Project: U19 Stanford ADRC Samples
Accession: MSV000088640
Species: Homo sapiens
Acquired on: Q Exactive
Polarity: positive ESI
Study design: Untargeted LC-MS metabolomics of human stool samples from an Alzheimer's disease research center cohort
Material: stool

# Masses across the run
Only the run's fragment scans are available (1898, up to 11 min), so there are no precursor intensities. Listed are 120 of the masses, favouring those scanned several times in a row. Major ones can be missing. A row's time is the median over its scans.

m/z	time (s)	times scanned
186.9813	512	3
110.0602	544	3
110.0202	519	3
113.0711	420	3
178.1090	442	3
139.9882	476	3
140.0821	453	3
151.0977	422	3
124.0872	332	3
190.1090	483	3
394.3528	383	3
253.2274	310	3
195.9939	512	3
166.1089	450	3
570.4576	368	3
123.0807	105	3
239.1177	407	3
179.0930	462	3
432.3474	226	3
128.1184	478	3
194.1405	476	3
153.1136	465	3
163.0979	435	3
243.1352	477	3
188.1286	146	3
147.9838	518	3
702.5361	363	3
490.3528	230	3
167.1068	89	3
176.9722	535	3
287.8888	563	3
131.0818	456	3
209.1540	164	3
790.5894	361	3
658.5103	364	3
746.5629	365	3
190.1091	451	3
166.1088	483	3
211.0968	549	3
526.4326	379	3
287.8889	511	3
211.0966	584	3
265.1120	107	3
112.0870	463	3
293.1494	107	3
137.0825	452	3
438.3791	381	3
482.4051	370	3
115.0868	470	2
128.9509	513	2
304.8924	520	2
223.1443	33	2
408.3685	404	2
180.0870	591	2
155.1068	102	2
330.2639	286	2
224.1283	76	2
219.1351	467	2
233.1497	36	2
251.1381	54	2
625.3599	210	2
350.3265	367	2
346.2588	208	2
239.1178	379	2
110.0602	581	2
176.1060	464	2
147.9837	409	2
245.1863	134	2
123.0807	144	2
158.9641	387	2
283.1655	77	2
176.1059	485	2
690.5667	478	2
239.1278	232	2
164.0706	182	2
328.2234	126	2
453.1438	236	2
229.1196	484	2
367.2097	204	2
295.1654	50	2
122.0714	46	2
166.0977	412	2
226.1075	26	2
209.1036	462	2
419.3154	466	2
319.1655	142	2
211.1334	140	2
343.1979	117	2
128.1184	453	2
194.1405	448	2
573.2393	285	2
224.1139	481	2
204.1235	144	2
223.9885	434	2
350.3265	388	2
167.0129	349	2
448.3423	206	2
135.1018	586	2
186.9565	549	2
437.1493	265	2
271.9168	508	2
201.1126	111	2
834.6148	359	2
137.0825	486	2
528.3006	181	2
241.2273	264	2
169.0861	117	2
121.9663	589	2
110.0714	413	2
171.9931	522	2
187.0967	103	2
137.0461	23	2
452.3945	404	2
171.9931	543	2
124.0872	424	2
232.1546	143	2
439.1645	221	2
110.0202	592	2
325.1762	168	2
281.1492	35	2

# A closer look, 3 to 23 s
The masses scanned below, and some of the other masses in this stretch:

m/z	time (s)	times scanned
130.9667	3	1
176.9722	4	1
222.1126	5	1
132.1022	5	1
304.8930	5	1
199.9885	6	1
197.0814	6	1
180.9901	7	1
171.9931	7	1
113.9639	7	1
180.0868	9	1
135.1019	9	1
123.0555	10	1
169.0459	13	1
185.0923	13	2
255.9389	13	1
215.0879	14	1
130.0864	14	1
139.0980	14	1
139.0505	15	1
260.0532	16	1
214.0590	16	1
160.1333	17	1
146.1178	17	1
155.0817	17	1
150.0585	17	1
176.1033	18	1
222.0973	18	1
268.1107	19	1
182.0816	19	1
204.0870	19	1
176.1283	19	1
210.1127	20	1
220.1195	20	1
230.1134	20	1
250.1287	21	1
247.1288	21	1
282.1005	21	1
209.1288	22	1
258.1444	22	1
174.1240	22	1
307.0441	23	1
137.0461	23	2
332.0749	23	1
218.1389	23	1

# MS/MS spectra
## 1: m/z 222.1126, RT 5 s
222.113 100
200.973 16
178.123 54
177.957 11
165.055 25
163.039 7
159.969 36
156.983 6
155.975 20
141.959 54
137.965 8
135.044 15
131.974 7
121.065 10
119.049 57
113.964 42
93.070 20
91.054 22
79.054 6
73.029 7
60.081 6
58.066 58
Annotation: The ion is C12H16NO3+.
Peak formulas, by exact mass: 222.113: C12H16NO3+ precursor; 178.123: C11H16NO+ (CO2 lost); 165.055: C9H9O3+ (C3H7N lost); 163.039: C9H7O3+ (C3H9N lost); 135.044: C8H7O2+ (C4H9NO lost); 121.065: C8H9O+; 119.049: C8H7O+; 93.070: C7H9+; 91.054: C7H7+; 79.054: C6H7+; 73.029: C3H5O2+; 60.081: C3H10N+; 58.066: C3H8N+

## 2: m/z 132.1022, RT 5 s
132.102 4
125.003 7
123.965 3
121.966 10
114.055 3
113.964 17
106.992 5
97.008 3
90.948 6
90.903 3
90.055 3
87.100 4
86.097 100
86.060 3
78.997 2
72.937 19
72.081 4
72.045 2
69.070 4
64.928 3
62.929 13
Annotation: C6H14NO2+; most likely C6H13NO2 as [M+H]+. No structure assigned. Likely class: Carboxylic acids and derivatives.
Ranked candidates for C6H13NO2 [M+H]+: Leucine, CC(C)CC(N)C(=O)O 0.11; Isoleucine, CCC(C)C(N)C(=O)O 0.11; Norleucine, CCCCC(N)C(=O)O 0.03; none of these 0.75
Peak formulas, by exact mass: 132.102: C6H14NO2+ precursor; 86.097: C5H12N+ (CH2O2 lost); 72.081: C4H10N+ (C2H4O2 lost)

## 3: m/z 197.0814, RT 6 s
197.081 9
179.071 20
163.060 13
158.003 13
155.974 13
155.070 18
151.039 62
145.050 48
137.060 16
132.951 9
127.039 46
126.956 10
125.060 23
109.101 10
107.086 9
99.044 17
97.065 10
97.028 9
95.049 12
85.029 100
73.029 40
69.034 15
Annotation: C10H13O4+ fits the precursor's mass; [M+H]+ of C10H12O4. Structure not assigned.
Peak formulas, by exact mass: 197.081: C10H13O4+ precursor; 179.071: C10H11O3+ (H2O lost); 155.070: C8H11O3+ (C2H2O lost); 151.039: C8H7O3+ (C2H6O lost); 145.050: C6H9O4+ (C4H4 lost); 137.060: C8H9O2+ (C2H4O2 lost); 127.039: C6H7O3+ (C4H6O lost); 125.060: C7H9O2+ (C3H4O2 lost); 109.101: C8H13+ (C2O4 lost); 107.086: C8H11+ (C2H2O4 lost); 99.044: C5H7O2+ (C5H6O2 lost); 97.065: C6H9O+; 97.028: C5H5O2+; 95.049: C6H7O+; 85.029: C4H5O2+; 73.029: C3H5O2+; 69.034: C4H5O+

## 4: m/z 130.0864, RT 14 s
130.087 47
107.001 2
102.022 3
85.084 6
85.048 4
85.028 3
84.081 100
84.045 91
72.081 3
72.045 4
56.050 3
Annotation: The ion is C6H12NO2+. Likely class: Carboxylic acids and derivatives.
Peak formulas, by exact mass: 130.087: C6H12NO2+ precursor; 84.081: C5H10N+ (CH2O2 lost); 84.045: C4H6NO+ (C2H6O lost)

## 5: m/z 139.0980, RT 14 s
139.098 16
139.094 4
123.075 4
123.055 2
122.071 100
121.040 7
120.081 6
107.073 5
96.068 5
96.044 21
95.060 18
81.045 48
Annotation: The ion is C6H11N4+.
Peak formulas, by exact mass: 139.098: C6H11N4+ precursor; 122.071: C6H8N3+ (NH3 lost); 95.060: C5H7N2+ (CH4N2 lost); 81.045: C4H5N2+ (C2H6N2 lost)

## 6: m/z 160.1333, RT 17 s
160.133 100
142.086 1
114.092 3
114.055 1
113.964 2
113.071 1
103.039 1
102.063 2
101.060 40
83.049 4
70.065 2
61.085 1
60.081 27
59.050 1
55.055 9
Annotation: The ion is C8H18NO2+.
Peak formulas, by exact mass: 160.133: C8H18NO2+ precursor; 114.092: C6H12NO+ (C2H6O lost); 101.060: C5H9O2+ (C3H9N lost); 83.049: C5H7O+; 70.065: C4H8N+ (C4H10O2 lost); 60.081: C3H10N+; 55.055: C4H7+

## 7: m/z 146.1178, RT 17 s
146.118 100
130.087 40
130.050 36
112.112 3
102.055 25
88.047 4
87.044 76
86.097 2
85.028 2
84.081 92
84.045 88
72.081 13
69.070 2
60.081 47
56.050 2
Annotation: The ion is C7H16NO2+.
Peak formulas, by exact mass: 146.118: C7H16NO2+ precursor; 130.087: C6H12NO2+ (CH4 lost); 102.055: C4H8NO2+ (C3H8 lost); 87.044: C4H7O2+ (C3H9N lost); 84.081: C5H10N+ (C2H6O2 lost); 84.045: C4H6NO+; 72.081: C4H10N+ (C3H6O2 lost); 60.081: C3H10N+ (C4H6O2 lost)

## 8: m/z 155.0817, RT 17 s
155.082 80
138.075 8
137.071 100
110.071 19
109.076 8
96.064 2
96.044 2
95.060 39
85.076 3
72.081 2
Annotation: C7H11N2O2+; most likely C7H10N2O2 as [M+H]+. No structure assigned.
Ranked candidates for C7H10N2O2 [M+H]+: 3-(1-methylimidazol-4-yl)propanoic acid, Cn1cnc(CCC(=O)O)c1 0.13; none of these 0.87
Peak formulas, by exact mass: 155.082: C7H11N2O2+ precursor; 137.071: C7H9N2O+ (H2O lost); 109.076: C6H9N2+ (CH2O2 lost); 95.060: C5H7N2+ (C2H4O2 lost)

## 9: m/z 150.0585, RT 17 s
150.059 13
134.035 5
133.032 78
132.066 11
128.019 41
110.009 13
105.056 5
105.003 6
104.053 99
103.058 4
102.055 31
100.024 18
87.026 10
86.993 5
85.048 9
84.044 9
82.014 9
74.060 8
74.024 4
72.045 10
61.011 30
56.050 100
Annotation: Level 3: C5H11NO2S | [M+H]+ | Methionine or isomer | CSCCC(N)C(=O)O.
Peak formulas, by exact mass: 150.059: C5H12NO2S+ precursor; 133.032: C5H9O2S+ (NH3 lost); 104.053: C4H10NS+ (CH2O2 lost); 102.055: C4H8NO2+ (CH4S lost); 87.026: C4H7S+ (CH5NO2 lost); 84.044: C4H6NO+; 74.060: C3H8NO+ (C2H4OS lost); 74.024: C2H4NO2+ (C3H8S lost); 61.011: C2H5S+ (C3H7NO2 lost); 56.050: C3H6N+ (C2H6O2S lost)

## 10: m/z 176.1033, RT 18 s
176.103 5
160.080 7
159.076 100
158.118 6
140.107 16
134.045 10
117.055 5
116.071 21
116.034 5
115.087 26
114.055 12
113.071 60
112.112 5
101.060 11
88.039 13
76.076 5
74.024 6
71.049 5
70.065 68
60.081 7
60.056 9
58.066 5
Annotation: Formula C6H13N3O3, ion [M+H]+. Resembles Citrulline (NC(=O)NCCCC(N)C(=O)O) but not peak for peak; possibly an isomer.
Peak formulas, by exact mass: 176.103: C6H14N3O3+ precursor; 159.076: C6H11N2O3+ (NH3 lost); 116.071: C5H10NO2+ (CH4N2O lost); 115.087: C5H11N2O+ (CH3NO2 lost); 114.055: C5H8NO2+ (CH6N2O lost); 113.071: C5H9N2O+ (CH5NO2 lost); 70.065: C4H8N+

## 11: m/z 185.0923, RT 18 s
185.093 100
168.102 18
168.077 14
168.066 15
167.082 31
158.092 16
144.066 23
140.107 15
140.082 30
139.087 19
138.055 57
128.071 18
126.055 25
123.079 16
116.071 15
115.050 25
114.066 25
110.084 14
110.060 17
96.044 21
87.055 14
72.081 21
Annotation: The ion is C8H13N2O3+.
Peak formulas, by exact mass: 185.093: C8H13N2O3+ precursor; 168.066: C8H10NO3+ (NH3 lost); 167.082: C8H11N2O2+ (H2O lost); 144.066: C6H10NO3+ (C2H3N lost); 139.087: C7H11N2O+ (CH2O2 lost); 138.055: C7H8NO2+ (CH5NO lost); 128.071: C6H10NO2+ (C2H3NO lost); 126.055: C6H8NO2+ (C2H5NO lost); 116.071: C5H10NO2+ (C3H3NO lost); 115.050: C4H7N2O2+ (C4H6O lost); 110.060: C6H8NO+ (C2H5NO2 lost); 96.044: C5H6NO+ (C3H7NO2 lost); 87.055: C3H7N2O+ (C5H6O2 lost); 72.081: C4H10N+

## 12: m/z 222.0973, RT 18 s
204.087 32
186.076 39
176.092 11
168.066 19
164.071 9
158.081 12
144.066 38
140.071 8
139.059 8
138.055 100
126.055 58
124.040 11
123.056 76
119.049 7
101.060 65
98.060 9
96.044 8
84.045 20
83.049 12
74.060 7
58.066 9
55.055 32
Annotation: C8H16NO6+; most likely C8H15NO6 as [M+H]+. No structure assigned. Likely class: Organooxygen compounds.
Ranked candidates for C8H15NO6 [M+H]+: N-Acetyl-D-Mannosamine, CC(=O)NC(C=O)C(O)C(O)C(O)CO 0.11; N-acetylglucosamine, CC(=O)NC1C(O)OC(CO)C(O)C1O 0.10; CN(C=O)C1C(O)OC(CO)C(O)C1O 0.07; none of these 0.72
Peak formulas, by exact mass: 204.087: C8H14NO5+ (H2O lost); 186.076: C8H12NO4+ (2 H2O lost); 176.092: C7H14NO4+ (CH2O2 lost); 168.066: C8H10NO3+ (3 H2O lost); 158.081: C7H12NO3+ (CH2O2 + H2O lost); 144.066: C6H10NO3+ (C2H6O3 lost); 140.071: C7H10NO2+; 138.055: C7H8NO2+; 126.055: C6H8NO2+; 124.040: C6H6NO2+; 101.060: C5H9O2+; 98.060: C5H8NO+; 96.044: C5H6NO+; 84.045: C4H6NO+; 83.049: C5H7O+; 74.060: C3H8NO+; 58.066: C3H8N+; 55.055: C4H7+

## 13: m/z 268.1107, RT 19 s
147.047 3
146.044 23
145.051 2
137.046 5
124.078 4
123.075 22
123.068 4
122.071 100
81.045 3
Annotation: Fragments with one fitting formula: 122.071 C6H8N3+.

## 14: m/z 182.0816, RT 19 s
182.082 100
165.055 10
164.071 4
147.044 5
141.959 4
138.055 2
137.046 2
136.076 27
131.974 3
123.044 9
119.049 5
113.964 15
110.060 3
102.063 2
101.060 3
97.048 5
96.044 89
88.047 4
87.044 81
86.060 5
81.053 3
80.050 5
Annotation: [M+H]+ of C9H11NO3; best candidate, uncertain: Tyrosine, NC(Cc1ccc(O)cc1)C(=O)O.
Ranked candidates for C9H11NO3 [M+H]+: Tyrosine, NC(Cc1ccc(O)cc1)C(=O)O 0.66; none of these 0.34
Peak formulas, by exact mass: 182.082: C9H12NO3+ precursor; 165.055: C9H9O3+ (NH3 lost); 164.071: C9H10NO2+ (H2O lost); 147.044: C9H7O2+ (H2O + NH3 lost); 136.076: C8H10NO+ (CH2O2 lost); 123.044: C7H7O2+ (C2H5NO lost); 119.049: C8H7O+ (CH5NO2 lost); 96.044: C5H6NO+ (C4H6O2 lost); 87.044: C4H7O2+ (C5H5NO lost); 86.060: C4H8NO+ (C5H4O2 lost); 80.050: C5H6N+

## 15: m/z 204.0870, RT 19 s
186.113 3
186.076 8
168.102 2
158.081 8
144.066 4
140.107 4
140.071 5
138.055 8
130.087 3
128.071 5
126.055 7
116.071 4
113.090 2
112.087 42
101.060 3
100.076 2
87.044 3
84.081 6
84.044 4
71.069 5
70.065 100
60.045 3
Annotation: C8H14NO5+; most likely C8H13NO5 as [M+H]+. No structure assigned. Likely class: Carboxylic acids and derivatives.
Peak formulas, by exact mass: 186.076: C8H12NO4+ (H2O lost); 158.081: C7H12NO3+ (CH2O2 lost); 140.071: C7H10NO2+ (CH2O2 + H2O lost); 138.055: C7H8NO2+; 128.071: C6H10NO2+ (C2H4O3 lost); 126.055: C6H8NO2+ (C2H6O3 lost); 116.071: C5H10NO2+ (C3H4O3 lost); 84.081: C5H10N+; 84.044: C4H6NO+; 70.065: C4H8N+

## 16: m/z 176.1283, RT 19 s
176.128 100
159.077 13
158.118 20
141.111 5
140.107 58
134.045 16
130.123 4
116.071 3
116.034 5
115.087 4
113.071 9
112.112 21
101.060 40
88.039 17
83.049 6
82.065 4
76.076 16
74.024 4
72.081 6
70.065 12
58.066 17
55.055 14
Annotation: C8H18NO3+; most likely C8H17NO3 as [M+H]+. No structure assigned.
Ranked candidates for C8H17NO3 [M+H]+: 5-(2-hydroxypropylamino)pentanoic acid, CC(O)CNCCCCC(=O)O 0.33; 5-(1-hydroxypropan-2-ylamino)pentanoic acid, CC(CO)NCCCCC(=O)O 0.06; none of these 0.61
Peak formulas, by exact mass: 176.128: C8H18NO3+ precursor; 158.118: C8H16NO2+ (H2O lost); 140.107: C8H14NO+ (2 H2O lost); 130.123: C7H16NO+ (CH2O2 lost); 116.071: C5H10NO2+ (C3H8O lost); 112.112: C7H14N+ (CH2O2 + H2O lost); 101.060: C5H9O2+ (C3H9NO lost); 88.039: C3H6NO2+ (C5H12O lost); 83.049: C5H7O+; 82.065: C5H8N+; 76.076: C3H10NO+; 74.024: C2H4NO2+; 72.081: C4H10N+; 70.065: C4H8N+; 58.066: C3H8N+; 55.055: C4H7+

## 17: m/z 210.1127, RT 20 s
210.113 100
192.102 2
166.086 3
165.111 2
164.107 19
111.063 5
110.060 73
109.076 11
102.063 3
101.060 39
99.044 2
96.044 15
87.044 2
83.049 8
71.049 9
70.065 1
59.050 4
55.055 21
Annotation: The ion is C11H16NO3+.
Peak formulas, by exact mass: 210.113: C11H16NO3+ precursor; 164.107: C10H14NO+ (CH2O2 lost); 110.060: C6H8NO+; 101.060: C5H9O2+; 96.044: C5H6NO+; 83.049: C5H7O+; 71.049: C4H7O+; 59.050: C3H7O+; 55.055: C4H7+

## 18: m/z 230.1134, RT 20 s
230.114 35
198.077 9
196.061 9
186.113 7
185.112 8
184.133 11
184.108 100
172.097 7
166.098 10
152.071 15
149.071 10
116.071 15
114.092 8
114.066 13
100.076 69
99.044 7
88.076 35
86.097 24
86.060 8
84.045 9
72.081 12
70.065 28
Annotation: C9H16N3O4+; most likely C9H15N3O4 as [M+H]+. No structure assigned.
Peak formulas, by exact mass: 230.114: C9H16N3O4+ precursor; 184.108: C8H14N3O2+ (CH2O2 lost); 172.097: C8H14NO3+ (CH2N2O lost); 166.098: C8H12N3O+ (CH2O2 + H2O lost); 152.071: C8H10NO2+ (CH6N2O2 lost); 149.071: C8H9N2O+; 116.071: C5H10NO2+; 114.092: C6H12NO+; 114.066: C4H8N3O+; 100.076: C5H10NO+; 99.044: C5H7O2+; 88.076: C4H10NO+; 86.097: C5H12N+; 86.060: C4H8NO+; 84.045: C4H6NO+; 72.081: C4H10N+; 70.065: C4H8N+

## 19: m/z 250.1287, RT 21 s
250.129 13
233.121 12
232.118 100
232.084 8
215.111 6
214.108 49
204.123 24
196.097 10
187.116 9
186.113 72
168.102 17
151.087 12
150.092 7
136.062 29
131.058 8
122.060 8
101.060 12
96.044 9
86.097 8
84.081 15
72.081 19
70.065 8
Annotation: C10H20NO6+; most likely C10H19NO6 as [M+H]+. No structure assigned.
Ranked candidates for C10H19NO6 [M+H]+: CC(C)C(NCC1(O)OCC(O)C1O)C(=O)O (in silico) 0.12; CC(C)C(NCC(=O)C(O)C(O)CO)C(=O)O 0.08; none of these 0.80
Peak formulas, by exact mass: 250.129: C10H20NO6+ precursor; 232.118: C10H18NO5+ (H2O lost); 214.108: C10H16NO4+ (2 H2O lost); 204.123: C9H18NO4+ (CH2O2 lost); 196.097: C10H14NO3+ (3 H2O lost); 186.113: C9H16NO3+ (CH2O2 + H2O lost); 168.102: C9H14NO2+; 150.092: C9H12NO+; 122.060: C7H8NO+; 101.060: C5H9O2+; 96.044: C5H6NO+; 86.097: C5H12N+; 84.081: C5H10N+; 72.081: C4H10N+; 70.065: C4H8N+

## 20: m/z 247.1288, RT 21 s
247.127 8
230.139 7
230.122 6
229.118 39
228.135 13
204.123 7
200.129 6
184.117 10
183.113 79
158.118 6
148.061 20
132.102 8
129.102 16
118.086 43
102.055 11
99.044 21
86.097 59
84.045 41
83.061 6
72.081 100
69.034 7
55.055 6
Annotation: C10H19N2O5+; most likely C10H18N2O5 as [M+H]+. No structure assigned.
Ranked candidates for C10H18N2O5 [M+H]+: H-glu-val-oh, CC(C)C(NC(=O)C(N)CCC(=O)O)C(=O)O 0.49; gamma-glutamylvaline, CC(C)C(NC(=O)CCC(N)C(=O)O)C(=O)O 0.09; none of these 0.42
Peak formulas, by exact mass: 247.127: C10H19N2O5+ precursor; 229.118: C10H17N2O4+ (H2O lost); 204.123: C9H18NO4+ (HNCO lost); 183.113: C9H15N2O2+ (CH2O2 + H2O lost); 158.118: C8H16NO2+ (C2H3NO3 lost); 148.061: C5H10NO4+ (C5H9NO lost); 132.102: C6H14NO2+; 129.102: C6H13N2O+; 118.086: C5H12NO2+; 102.055: C4H8NO2+; 99.044: C5H7O2+; 86.097: C5H12N+; 84.045: C4H6NO+; 83.061: C4H7N2+; 72.081: C4H10N+; 69.034: C4H5O+; 55.055: C4H7+

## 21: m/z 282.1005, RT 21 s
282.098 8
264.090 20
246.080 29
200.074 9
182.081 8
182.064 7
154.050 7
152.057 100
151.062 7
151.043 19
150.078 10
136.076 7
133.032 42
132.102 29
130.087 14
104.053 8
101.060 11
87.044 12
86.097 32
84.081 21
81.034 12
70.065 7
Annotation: C10H20NO6S+; most likely C10H19NO6S as [M+H]+. No structure assigned. A better scan would help confirm this.
Peak formulas, by exact mass: 282.098: C10H20NO6S+ precursor; 264.090: C10H18NO5S+ (H2O lost); 246.080: C10H16NO4S+ (2 H2O lost); 200.074: C9H14NO2S+; 182.081: C9H12NO3+; 182.064: C9H12NOS+; 154.050: C7H8NO3+; 151.043: C5H11O3S+; 136.076: C8H10NO+; 133.032: C5H9O2S+; 132.102: C6H14NO2+; 130.087: C6H12NO2+; 104.053: C4H10NS+; 101.060: C5H9O2+; 87.044: C4H7O2+; 86.097: C5H12N+; 84.081: C5H10N+; 81.034: C5H5O+; 70.065: C4H8N+

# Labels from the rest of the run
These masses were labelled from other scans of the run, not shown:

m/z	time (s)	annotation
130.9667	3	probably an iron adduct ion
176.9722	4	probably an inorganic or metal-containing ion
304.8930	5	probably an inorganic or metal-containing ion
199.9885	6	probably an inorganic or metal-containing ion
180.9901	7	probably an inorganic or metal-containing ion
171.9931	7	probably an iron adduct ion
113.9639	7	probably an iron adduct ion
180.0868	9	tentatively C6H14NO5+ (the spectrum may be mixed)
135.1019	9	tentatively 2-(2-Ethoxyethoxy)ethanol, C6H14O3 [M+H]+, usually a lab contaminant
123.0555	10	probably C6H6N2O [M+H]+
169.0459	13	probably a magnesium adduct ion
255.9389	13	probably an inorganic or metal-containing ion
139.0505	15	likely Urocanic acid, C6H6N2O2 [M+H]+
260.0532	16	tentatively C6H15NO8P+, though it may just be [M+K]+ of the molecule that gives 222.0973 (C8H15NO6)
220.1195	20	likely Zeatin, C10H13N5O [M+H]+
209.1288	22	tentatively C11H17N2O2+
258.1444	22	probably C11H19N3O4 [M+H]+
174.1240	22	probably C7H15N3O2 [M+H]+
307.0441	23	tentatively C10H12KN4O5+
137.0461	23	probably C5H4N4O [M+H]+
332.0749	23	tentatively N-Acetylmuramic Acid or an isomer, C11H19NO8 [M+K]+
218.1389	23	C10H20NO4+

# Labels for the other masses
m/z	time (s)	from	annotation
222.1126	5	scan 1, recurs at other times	C12H16NO3+ (perhaps background, or a peak's tail)
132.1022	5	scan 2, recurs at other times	probably C6H13NO2 [M+H]+ (perhaps background, or a peak's tail)
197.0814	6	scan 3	probably C10H12O4 [M+H]+
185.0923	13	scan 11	C8H13N2O3+
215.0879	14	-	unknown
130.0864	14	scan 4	C6H12NO2+
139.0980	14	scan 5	C6H11N4+
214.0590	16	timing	probably [M+K]+ of the molecule that gives 176.1033 (tentatively Citrulline or an isomer)
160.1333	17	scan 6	C8H18NO2+
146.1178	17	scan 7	C7H16NO2+
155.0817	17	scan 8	probably C7H10N2O2 [M+H]+
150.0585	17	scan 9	tentatively Methionine or an isomer, C5H11NO2S [M+H]+
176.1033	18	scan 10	tentatively Citrulline or an isomer, C6H13N3O3 [M+H]+
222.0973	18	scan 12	probably C8H15NO6 [M+H]+
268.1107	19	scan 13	unknown
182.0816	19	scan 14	tentatively Tyrosine, C9H11NO3 [M+H]+
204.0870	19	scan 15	probably C8H13NO5 [M+H]+
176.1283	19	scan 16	probably C8H17NO3 [M+H]+
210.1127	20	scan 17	C11H16NO3+
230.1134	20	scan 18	probably C9H15N3O4 [M+H]+
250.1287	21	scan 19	probably C10H19NO6 [M+H]+
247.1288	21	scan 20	probably C10H18N2O5 [M+H]+
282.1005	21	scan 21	probably C10H19NO6S [M+H]+

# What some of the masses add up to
- At 18 s, 2 masses probably come from one molecule, tentatively Citrulline or an isomer (C6H13N3O3): 176.1033 [M+H]+ and 214.0590 [M+K]+.